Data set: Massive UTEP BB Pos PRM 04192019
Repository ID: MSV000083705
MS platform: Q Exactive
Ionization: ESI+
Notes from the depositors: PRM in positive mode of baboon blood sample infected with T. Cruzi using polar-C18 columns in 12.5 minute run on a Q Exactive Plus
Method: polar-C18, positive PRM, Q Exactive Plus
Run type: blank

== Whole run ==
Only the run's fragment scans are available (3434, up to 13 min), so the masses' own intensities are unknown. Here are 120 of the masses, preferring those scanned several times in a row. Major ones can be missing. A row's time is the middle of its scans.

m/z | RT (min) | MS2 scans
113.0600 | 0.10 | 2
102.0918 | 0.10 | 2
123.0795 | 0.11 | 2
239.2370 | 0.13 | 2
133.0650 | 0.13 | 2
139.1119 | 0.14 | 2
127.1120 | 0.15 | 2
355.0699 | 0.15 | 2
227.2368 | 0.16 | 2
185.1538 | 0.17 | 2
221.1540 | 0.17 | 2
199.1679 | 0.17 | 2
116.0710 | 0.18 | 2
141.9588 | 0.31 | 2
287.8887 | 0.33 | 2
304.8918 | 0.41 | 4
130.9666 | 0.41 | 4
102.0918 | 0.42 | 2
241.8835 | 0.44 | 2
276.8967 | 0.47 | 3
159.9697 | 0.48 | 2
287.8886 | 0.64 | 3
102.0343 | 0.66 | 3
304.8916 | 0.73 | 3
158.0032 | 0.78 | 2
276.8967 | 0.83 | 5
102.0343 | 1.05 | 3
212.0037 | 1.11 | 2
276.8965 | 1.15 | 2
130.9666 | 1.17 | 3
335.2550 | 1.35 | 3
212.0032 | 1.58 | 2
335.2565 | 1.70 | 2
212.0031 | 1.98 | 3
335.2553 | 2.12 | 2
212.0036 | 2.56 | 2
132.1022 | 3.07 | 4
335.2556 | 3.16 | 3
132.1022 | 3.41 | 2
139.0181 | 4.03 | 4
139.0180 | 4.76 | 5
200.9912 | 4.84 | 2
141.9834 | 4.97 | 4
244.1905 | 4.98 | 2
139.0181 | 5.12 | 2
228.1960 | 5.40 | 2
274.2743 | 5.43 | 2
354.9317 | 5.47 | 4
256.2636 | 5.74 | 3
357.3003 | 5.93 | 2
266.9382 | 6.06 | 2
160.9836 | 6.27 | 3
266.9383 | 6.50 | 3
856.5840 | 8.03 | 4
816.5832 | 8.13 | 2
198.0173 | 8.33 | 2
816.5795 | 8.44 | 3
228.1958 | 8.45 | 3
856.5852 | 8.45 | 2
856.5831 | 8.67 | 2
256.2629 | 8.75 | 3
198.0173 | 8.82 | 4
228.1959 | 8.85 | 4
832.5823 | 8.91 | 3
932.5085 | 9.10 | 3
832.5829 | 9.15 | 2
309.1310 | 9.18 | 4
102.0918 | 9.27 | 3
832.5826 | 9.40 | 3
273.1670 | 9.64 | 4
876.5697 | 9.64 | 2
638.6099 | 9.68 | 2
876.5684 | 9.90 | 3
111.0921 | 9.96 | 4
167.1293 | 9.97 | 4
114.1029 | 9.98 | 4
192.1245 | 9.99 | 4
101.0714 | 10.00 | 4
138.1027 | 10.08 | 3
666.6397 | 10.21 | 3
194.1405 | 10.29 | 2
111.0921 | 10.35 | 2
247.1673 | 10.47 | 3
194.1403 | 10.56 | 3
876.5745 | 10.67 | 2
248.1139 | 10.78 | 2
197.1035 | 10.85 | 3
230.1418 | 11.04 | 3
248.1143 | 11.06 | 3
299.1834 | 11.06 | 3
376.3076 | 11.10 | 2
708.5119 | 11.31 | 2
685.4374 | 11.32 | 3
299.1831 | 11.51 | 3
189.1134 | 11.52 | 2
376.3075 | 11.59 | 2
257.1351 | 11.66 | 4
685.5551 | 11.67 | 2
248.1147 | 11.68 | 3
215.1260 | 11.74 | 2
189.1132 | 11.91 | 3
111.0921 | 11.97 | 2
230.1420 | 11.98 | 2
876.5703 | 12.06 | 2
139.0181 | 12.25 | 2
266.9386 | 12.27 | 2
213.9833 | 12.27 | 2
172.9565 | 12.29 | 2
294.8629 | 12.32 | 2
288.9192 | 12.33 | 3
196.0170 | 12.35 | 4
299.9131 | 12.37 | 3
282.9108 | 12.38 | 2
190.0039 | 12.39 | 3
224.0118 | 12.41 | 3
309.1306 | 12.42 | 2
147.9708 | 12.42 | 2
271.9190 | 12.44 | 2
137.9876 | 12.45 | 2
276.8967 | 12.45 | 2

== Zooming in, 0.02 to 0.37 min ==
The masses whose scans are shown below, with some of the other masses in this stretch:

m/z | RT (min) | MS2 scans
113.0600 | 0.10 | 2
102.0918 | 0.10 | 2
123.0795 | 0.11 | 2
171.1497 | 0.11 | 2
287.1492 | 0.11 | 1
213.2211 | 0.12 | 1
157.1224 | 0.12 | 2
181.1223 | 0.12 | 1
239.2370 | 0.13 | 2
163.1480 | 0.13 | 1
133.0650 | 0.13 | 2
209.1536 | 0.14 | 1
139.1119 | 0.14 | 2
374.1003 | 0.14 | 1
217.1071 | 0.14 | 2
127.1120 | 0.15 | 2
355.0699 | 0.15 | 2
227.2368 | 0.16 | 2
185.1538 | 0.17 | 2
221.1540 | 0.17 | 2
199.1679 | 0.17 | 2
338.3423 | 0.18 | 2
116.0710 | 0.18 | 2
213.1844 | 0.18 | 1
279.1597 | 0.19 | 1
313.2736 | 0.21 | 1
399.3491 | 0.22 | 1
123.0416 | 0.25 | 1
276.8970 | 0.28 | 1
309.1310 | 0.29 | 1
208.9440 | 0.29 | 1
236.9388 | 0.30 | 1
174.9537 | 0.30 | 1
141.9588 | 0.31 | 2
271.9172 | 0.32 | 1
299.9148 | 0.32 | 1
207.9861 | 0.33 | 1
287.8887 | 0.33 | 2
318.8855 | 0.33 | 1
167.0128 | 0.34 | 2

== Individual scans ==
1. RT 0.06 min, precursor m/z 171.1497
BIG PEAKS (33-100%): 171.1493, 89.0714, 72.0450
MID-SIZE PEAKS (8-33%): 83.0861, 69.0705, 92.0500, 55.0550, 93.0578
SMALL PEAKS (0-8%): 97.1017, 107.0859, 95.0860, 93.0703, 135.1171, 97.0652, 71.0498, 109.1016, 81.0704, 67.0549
Tentatively 3-Cyclohexyl-1,1-dimethylurea, CN(C)C(=O)NC1CCCCC1 (C9H18N2O, [M+H]+).
Ranked candidates for C9H18N2O [M+H]+:
  3-Cyclohexyl-1,1-dimethylurea, CN(C)C(=O)NC1CCCCC1: 0.58
  other: 0.42
Peak formulas, by exact mass:
  m/z 55.0550 C4H7+ loss of C5H12N2O
  m/z 67.0549 C5H7+ loss of C4H12N2O
  m/z 69.0705 C5H9+ loss of C4H10N2O
  m/z 71.0498 C4H7O+ loss of C5H12N2
  m/z 72.0450 C3H6NO+ loss of C6H13N
  m/z 81.0704 C6H9+ loss of C3H10N2O
  m/z 83.0861 C6H11+ loss of C3H8N2O
  m/z 89.0714 C3H9N2O+ loss of C6H10
  m/z 92.0500 C6H6N+
  m/z 93.0578 C6H7N+•
  m/z 93.0703 C7H9+
  m/z 95.0860 C7H11+ loss of C2H8N2O
  m/z 97.0652 C6H9O+ loss of C3H10N2
  m/z 97.1017 C7H13+ loss of C2H6N2O
  m/z 107.0859 C8H11+
  m/z 109.1016 C8H13+ loss of CH6N2O
  m/z 171.1493 precursor

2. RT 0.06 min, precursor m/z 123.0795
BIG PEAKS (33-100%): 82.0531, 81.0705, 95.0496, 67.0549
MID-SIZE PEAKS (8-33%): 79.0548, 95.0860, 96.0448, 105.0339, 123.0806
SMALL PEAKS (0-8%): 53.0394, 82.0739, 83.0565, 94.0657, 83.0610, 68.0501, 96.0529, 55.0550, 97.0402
Composition C8H11O+; not identified further.
Peak formulas, by exact mass:
  m/z 53.0394 C4H5+ loss of C4H6O
  m/z 67.0549 C5H7+ loss of C3H4O
  m/z 79.0548 C6H7+ loss of C2H4O
  m/z 81.0705 C6H9+ loss of C2H2O
  m/z 95.0496 C6H7O+ loss of C2H4
  m/z 95.0860 C7H11+ loss of CO
  m/z 123.0806 precursor

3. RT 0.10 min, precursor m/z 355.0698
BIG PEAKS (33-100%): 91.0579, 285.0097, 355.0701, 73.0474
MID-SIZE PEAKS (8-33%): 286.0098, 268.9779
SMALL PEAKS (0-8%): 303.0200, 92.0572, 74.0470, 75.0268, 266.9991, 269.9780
Reads as siloxane background ion.

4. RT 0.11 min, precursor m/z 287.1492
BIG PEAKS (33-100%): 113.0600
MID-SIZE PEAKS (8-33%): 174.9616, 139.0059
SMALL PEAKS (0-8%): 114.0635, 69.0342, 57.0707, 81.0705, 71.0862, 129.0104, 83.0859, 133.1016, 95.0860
Tentatively C=C(C)C(=O)OCCOCCOCCOC(=O)C(=C)C (C14H22O6, [M+H]+).
Ranked candidates for C14H22O6 [M+H]+:
  C=C(C)C(=O)OCCOCCOCCOC(=O)C(=C)C: 0.53
  other: 0.47
Peak formulas, by exact mass:
  m/z 57.0707 C4H9+
  m/z 69.0342 C4H5O+
  m/z 81.0705 C6H9+
  m/z 113.0600 C6H9O2+ loss of C8H14O4

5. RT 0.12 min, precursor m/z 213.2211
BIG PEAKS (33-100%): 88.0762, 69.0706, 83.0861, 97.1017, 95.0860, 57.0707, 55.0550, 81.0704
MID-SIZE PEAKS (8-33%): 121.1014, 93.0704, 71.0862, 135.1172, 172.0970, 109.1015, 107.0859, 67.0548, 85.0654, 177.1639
Ion C14H29O+, likely [M+H]+ of C14H28O; structure open. Class: Fatty Acyls.
Peak formulas, by exact mass:
  m/z 55.0550 C4H7+ loss of C10H22O
  m/z 57.0707 C4H9+ loss of C10H20O
  m/z 67.0548 C5H7+
  m/z 69.0706 C5H9+ loss of C9H20O
  m/z 71.0862 C5H11+ loss of C9H18O
  m/z 81.0704 C6H9+
  m/z 83.0861 C6H11+ loss of C8H18O
  m/z 85.0654 C5H9O+ loss of C9H20
  m/z 95.0860 C7H11+
  m/z 97.1017 C7H13+ loss of C7H16O
  m/z 109.1015 C8H13+

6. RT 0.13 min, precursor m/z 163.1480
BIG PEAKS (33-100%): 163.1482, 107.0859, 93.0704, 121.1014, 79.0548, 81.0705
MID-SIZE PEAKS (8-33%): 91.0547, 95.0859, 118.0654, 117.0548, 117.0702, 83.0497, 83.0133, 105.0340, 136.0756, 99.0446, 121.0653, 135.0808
Neutral losses: C3H6 to 121.1014, C4H8 to 107.0859, C5H8 to 95.0859. Candidate ion formulas, none certain: C12H19+ 0.53. Assuming C12H19+: fragment formulas: 121.1014 C9H13+, 107.0859 C8H11+, 95.0859 C7H11+, 93.0704 C7H9+, 91.0547 C7H7+, 81.0705 C6H9+, 79.0548 C6H7+. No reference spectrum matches.

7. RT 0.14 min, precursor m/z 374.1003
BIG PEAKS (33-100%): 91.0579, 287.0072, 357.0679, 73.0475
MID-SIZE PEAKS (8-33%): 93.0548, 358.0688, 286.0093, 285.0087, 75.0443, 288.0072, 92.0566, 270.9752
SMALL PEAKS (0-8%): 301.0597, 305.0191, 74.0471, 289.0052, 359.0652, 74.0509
Fragments with one fitting formula: 93.0548 C3H9O3+, 75.0443 C3H7O2+. Formula: undetermined. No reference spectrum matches.

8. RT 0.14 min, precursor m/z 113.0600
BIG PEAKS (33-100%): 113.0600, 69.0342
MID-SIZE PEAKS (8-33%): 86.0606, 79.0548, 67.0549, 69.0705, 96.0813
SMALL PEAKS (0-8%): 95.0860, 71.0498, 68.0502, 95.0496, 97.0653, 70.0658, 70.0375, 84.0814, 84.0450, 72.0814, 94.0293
Ion formula probably C6H9O2+.
Peak formulas, by exact mass:
  m/z 67.0549 C5H7+ loss of CH2O2
  m/z 69.0342 C4H5O+ loss of C2H4O
  m/z 69.0705 C5H9+ loss of CO2
  m/z 71.0498 C4H7O+ loss of C2H2O
  m/z 95.0496 C6H7O+ loss of H2O
  m/z 113.0600 precursor

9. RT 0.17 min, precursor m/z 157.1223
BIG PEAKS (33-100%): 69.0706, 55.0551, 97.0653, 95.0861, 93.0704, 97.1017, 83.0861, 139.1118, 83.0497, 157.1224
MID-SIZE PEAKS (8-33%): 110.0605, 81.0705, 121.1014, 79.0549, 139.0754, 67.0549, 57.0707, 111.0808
Neutral losses: H2O to 139.1118, 2 H2O to 121.1014, C2H6O to 111.0808, C2H4O2 to 97.1017. Fragments with one fitting formula: 97.1017 C7H13+, 95.0861 C7H11+, 83.0861 C6H11+, 83.0497 C5H7O+, 81.0705 C6H9+, 69.0706 C5H9+, 67.0549 C5H7+, 57.0707 C4H9+, 55.0551 C4H7+. Formula: undetermined. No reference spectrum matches.

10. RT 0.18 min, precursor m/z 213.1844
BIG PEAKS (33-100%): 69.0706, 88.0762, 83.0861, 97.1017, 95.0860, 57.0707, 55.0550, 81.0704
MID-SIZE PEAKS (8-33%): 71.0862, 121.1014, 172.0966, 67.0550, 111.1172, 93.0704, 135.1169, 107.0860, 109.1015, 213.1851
Composition C13H25O2+; not identified further.
Peak formulas, by exact mass:
  m/z 55.0550 C4H7+ loss of C9H18O2
  m/z 57.0707 C4H9+ loss of C9H16O2
  m/z 67.0550 C5H7+ loss of C8H18O2
  m/z 69.0706 C5H9+ loss of C8H16O2
  m/z 71.0862 C5H11+ loss of C8H14O2
  m/z 81.0704 C6H9+ loss of C7H16O2
  m/z 83.0861 C6H11+ loss of C7H14O2
  m/z 93.0704 C7H9+
  m/z 95.0860 C7H11+ loss of C6H14O2
  m/z 97.1017 C7H13+ loss of C6H12O2
  m/z 107.0860 C8H11+
  m/z 109.1015 C8H13+ loss of C5H12O2
  m/z 111.1172 C8H15+ loss of C5H10O2
  m/z 135.1169 C10H15+
  m/z 213.1851 precursor

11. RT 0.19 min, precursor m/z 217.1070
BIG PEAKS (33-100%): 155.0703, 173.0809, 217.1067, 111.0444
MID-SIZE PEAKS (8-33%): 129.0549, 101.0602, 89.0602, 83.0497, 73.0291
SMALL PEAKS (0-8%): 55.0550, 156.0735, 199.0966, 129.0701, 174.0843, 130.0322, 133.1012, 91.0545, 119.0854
Tentatively Lactone G (AA-DEG), O=C1CCCCC(=O)OCCOCCO1 (C10H16O5, [M+H]+).
Ranked candidates for C10H16O5 [M+H]+:
  Lactone G (AA-DEG), O=C1CCCCC(=O)OCCOCCO1: 0.61
  other: 0.39
Peak formulas, by exact mass:
  m/z 55.0550 C4H7+ loss of C6H10O5
  m/z 73.0291 C3H5O2+ loss of C7H12O3
  m/z 83.0497 C5H7O+ loss of C5H10O4
  m/z 89.0602 C4H9O2+ loss of C6H8O3
  m/z 91.0545 C7H7+
  m/z 101.0602 C5H9O2+ loss of C5H8O3
  m/z 111.0444 C6H7O2+ loss of C4H10O3
  m/z 119.0854 C9H11+
  m/z 129.0549 C6H9O3+ loss of C4H8O2
  m/z 155.0703 C8H11O3+ loss of C2H6O2
  m/z 173.0809 C8H13O4+ loss of C2H4O
  m/z 199.0966 C10H15O4+ loss of H2O
  m/z 217.1067 precursor

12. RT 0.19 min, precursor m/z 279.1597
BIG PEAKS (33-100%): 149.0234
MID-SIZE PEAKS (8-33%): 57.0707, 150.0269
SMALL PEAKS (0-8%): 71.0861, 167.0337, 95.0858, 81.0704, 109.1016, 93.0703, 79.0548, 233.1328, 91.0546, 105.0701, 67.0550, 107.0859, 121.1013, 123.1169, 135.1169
Ion C16H23O4+, likely [M+H]+ of C16H22O4; structure open. Class: Benzene and substituted derivatives.
Peak formulas, by exact mass:
  m/z 57.0707 C4H9+
  m/z 71.0861 C5H11+
  m/z 81.0704 C6H9+ loss of C10H14O4
  m/z 95.0858 C7H11+ loss of C9H12O4
  m/z 109.1016 C8H13+ loss of C8H10O4
  m/z 149.0234 C8H5O3+ loss of C8H18O
  m/z 167.0337 C8H7O4+ loss of C8H16

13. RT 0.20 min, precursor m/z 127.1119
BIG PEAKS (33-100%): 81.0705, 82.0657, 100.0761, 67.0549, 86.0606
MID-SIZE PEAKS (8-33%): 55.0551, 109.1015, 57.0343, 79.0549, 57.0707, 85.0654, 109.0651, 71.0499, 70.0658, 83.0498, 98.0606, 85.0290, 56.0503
Neutral losses: H2O to 109.1015, C3H6 to 85.0654, C2H6O to 81.0705, C4H8 to 71.0499. Fragments with one fitting formula: 109.1015 C8H13+, 85.0654 C5H9O+, 83.0498 C5H7O+, 82.0657 C5H8N+, 81.0705 C6H9+, 71.0499 C4H7O+, 70.0658 C4H8N+, 67.0549 C5H7+, 57.0707 C4H9+, 57.0343 C3H5O+, 56.0503 C3H6N+, 55.0551 C4H7+. Formula: undetermined. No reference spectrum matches.

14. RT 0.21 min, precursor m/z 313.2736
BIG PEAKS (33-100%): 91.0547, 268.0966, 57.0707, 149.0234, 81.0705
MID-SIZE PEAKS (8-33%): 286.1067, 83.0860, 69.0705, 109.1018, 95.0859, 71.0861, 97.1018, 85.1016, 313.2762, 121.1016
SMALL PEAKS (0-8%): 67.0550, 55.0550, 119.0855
A weak lead: MG 16:0, C19H38O4, [M+H-H2O]+.
Peak formulas, by exact mass:
  m/z 55.0550 C4H7+
  m/z 57.0707 C4H9+
  m/z 67.0550 C5H7+
  m/z 69.0705 C5H9+
  m/z 71.0861 C5H11+
  m/z 81.0705 C6H9+
  m/z 83.0860 C6H11+
  m/z 85.1016 C6H13+
  m/z 91.0547 C7H7+
  m/z 95.0859 C7H11+
  m/z 97.1018 C7H13+
  m/z 109.1018 C8H13+
  m/z 119.0855 C9H11+
  m/z 121.1016 C9H13+
  m/z 313.2762 precursor

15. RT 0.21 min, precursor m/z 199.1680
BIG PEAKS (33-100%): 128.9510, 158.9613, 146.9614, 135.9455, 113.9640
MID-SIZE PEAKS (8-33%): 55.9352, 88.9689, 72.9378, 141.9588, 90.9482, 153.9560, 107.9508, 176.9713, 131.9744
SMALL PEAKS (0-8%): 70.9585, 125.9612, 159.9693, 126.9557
Ion formula probably C12H23O2+. This scan alone may not settle the call. Much of the strong signal is not assigned to this ion.

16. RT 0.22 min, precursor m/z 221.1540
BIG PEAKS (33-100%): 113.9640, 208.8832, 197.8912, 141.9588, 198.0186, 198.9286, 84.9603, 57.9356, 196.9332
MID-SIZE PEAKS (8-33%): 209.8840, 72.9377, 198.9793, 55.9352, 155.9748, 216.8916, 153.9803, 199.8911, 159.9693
Ion formula probably C14H21O2+. This scan alone may not settle the call. Much of the strong signal is not assigned to this ion.

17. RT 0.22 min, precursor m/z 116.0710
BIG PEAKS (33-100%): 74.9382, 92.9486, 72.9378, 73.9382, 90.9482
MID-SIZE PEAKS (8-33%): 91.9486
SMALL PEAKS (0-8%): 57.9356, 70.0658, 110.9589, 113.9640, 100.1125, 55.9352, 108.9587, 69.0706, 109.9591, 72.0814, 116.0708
Ion formula probably C5H10NO2+. Much of the strong signal is not assigned to this ion.

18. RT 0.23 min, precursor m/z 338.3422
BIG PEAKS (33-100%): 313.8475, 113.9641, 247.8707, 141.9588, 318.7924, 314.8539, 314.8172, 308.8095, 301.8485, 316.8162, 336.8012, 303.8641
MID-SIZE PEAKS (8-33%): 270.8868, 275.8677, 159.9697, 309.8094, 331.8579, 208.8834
Composition C22H44NO+; not identified further. This scan alone may not settle the call. Much of the strong signal is not assigned to this ion.

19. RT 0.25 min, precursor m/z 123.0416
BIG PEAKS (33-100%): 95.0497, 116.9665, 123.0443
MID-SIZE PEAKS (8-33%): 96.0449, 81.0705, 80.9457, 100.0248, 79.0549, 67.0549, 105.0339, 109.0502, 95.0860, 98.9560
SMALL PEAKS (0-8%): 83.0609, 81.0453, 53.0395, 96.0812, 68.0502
Ion C7H7O2+, likely [M+H]+ of C7H6O2; structure open.

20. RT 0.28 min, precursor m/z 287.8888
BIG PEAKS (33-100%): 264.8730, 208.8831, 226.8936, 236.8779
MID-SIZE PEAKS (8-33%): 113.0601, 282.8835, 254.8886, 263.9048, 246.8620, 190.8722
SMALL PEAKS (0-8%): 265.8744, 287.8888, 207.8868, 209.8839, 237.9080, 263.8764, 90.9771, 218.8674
Reads as inorganic or metal-containing ion.

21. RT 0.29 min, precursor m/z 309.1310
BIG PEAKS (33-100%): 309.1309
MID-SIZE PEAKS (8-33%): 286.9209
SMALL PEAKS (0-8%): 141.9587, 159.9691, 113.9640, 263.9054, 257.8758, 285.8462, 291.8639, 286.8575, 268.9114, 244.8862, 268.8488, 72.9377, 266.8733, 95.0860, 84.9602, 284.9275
Ion formula probably C14H22NaO6+. This ion alone may not settle the call.

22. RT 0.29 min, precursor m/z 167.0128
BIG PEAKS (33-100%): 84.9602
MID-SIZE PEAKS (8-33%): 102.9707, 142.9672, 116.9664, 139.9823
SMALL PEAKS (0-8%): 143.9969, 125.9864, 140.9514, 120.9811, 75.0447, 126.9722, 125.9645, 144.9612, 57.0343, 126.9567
Reads as inorganic or metal-containing ion.

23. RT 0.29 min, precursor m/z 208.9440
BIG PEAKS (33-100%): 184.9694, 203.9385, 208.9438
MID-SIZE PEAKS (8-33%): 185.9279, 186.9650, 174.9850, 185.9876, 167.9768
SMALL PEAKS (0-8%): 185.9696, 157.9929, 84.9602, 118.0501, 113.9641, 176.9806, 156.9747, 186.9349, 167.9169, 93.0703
Reads as inorganic or metal-containing ion.

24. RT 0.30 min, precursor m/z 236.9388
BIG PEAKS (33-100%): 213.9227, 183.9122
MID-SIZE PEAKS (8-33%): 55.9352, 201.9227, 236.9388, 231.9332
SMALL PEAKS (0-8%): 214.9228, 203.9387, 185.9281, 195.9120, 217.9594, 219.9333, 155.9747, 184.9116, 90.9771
Reads as inorganic or metal-containing ion.

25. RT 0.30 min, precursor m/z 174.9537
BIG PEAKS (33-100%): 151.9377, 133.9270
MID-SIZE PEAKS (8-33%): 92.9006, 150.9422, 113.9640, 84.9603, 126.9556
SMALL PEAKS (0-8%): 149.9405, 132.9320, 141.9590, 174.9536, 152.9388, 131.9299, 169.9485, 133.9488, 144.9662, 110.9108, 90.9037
Reads as inorganic or metal-containing ion.

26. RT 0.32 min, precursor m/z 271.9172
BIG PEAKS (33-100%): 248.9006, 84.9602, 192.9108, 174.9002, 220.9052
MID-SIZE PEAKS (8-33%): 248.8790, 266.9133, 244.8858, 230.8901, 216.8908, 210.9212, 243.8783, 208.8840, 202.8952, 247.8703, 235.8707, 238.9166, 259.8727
Reads as inorganic or metal-containing ion.

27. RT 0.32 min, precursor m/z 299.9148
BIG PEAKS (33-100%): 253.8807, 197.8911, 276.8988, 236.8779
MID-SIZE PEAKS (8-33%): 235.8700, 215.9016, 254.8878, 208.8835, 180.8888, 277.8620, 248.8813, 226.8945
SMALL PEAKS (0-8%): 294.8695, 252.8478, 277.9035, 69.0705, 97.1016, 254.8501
Reads as inorganic or metal-containing ion.

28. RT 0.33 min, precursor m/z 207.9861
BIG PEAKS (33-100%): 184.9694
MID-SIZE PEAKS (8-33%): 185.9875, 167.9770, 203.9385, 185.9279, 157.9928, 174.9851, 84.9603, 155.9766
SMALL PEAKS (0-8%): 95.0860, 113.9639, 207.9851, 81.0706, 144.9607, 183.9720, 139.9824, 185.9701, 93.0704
Reads as inorganic or metal-containing ion. This scan alone may not settle the call.

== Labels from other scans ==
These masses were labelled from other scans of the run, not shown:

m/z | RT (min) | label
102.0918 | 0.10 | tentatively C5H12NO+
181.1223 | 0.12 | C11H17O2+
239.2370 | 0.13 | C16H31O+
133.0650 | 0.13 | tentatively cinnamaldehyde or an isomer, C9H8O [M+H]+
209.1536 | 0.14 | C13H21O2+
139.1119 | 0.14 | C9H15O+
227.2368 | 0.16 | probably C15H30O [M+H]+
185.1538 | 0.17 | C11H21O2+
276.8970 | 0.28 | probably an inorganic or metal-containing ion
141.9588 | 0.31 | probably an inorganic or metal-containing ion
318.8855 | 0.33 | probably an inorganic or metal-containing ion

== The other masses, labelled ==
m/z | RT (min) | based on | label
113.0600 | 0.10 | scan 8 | tentatively C6H9O2+
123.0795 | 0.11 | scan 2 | C8H11O+
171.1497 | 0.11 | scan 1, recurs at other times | tentatively 3-Cyclohexyl-1,1-dimethylurea, C9H18N2O [M+H]+ (perhaps background, or a peak's tail)
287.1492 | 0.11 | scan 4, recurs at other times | tentatively C=C(C)C(=O)OCCOCCOCCOC(=O)C(=C)C, C14H22O6 [M+H]+, usually a lab contaminant (perhaps background, or a peak's tail)
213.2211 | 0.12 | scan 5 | probably C14H28O [M+H]+
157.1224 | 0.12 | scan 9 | unassigned
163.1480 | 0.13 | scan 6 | unassigned
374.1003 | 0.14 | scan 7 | unassigned
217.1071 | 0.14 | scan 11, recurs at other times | tentatively Lactone G (AA-DEG), C10H16O5 [M+H]+, usually a lab contaminant (perhaps background, or a peak's tail)
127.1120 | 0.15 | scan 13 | unassigned
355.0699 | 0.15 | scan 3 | probably a siloxane background ion
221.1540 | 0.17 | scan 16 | tentatively C14H21O2+ (the spectrum may be mixed)
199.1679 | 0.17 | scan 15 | tentatively C12H23O2+ (the spectrum may be mixed)
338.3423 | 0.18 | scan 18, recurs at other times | probably C22H44NO+ (the spectrum may be mixed) (perhaps background, or a peak's tail)
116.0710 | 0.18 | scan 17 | tentatively C5H10NO2+ (the spectrum may be mixed)
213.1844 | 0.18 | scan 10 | C13H25O2+
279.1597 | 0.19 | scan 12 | probably C16H22O4 [M+H]+
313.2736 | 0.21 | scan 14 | tentatively MG 16:0, C19H38O4 [M+H-H2O]+
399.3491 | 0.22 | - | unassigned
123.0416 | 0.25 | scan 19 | probably C7H6O2 [M+H]+
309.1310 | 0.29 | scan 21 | tentatively C14H22NaO6+
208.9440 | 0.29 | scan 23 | probably an inorganic or metal-containing ion
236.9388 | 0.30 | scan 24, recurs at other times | probably an inorganic or metal-containing ion (perhaps background, or a peak's tail)
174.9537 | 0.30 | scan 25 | probably an inorganic or metal-containing ion
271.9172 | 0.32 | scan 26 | probably an inorganic or metal-containing ion
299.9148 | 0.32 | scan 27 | probably an inorganic or metal-containing ion
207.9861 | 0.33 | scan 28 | probably an inorganic or metal-containing ion
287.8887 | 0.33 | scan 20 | probably an inorganic or metal-containing ion
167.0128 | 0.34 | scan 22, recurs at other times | probably an inorganic or metal-containing ion (perhaps background, or a peak's tail)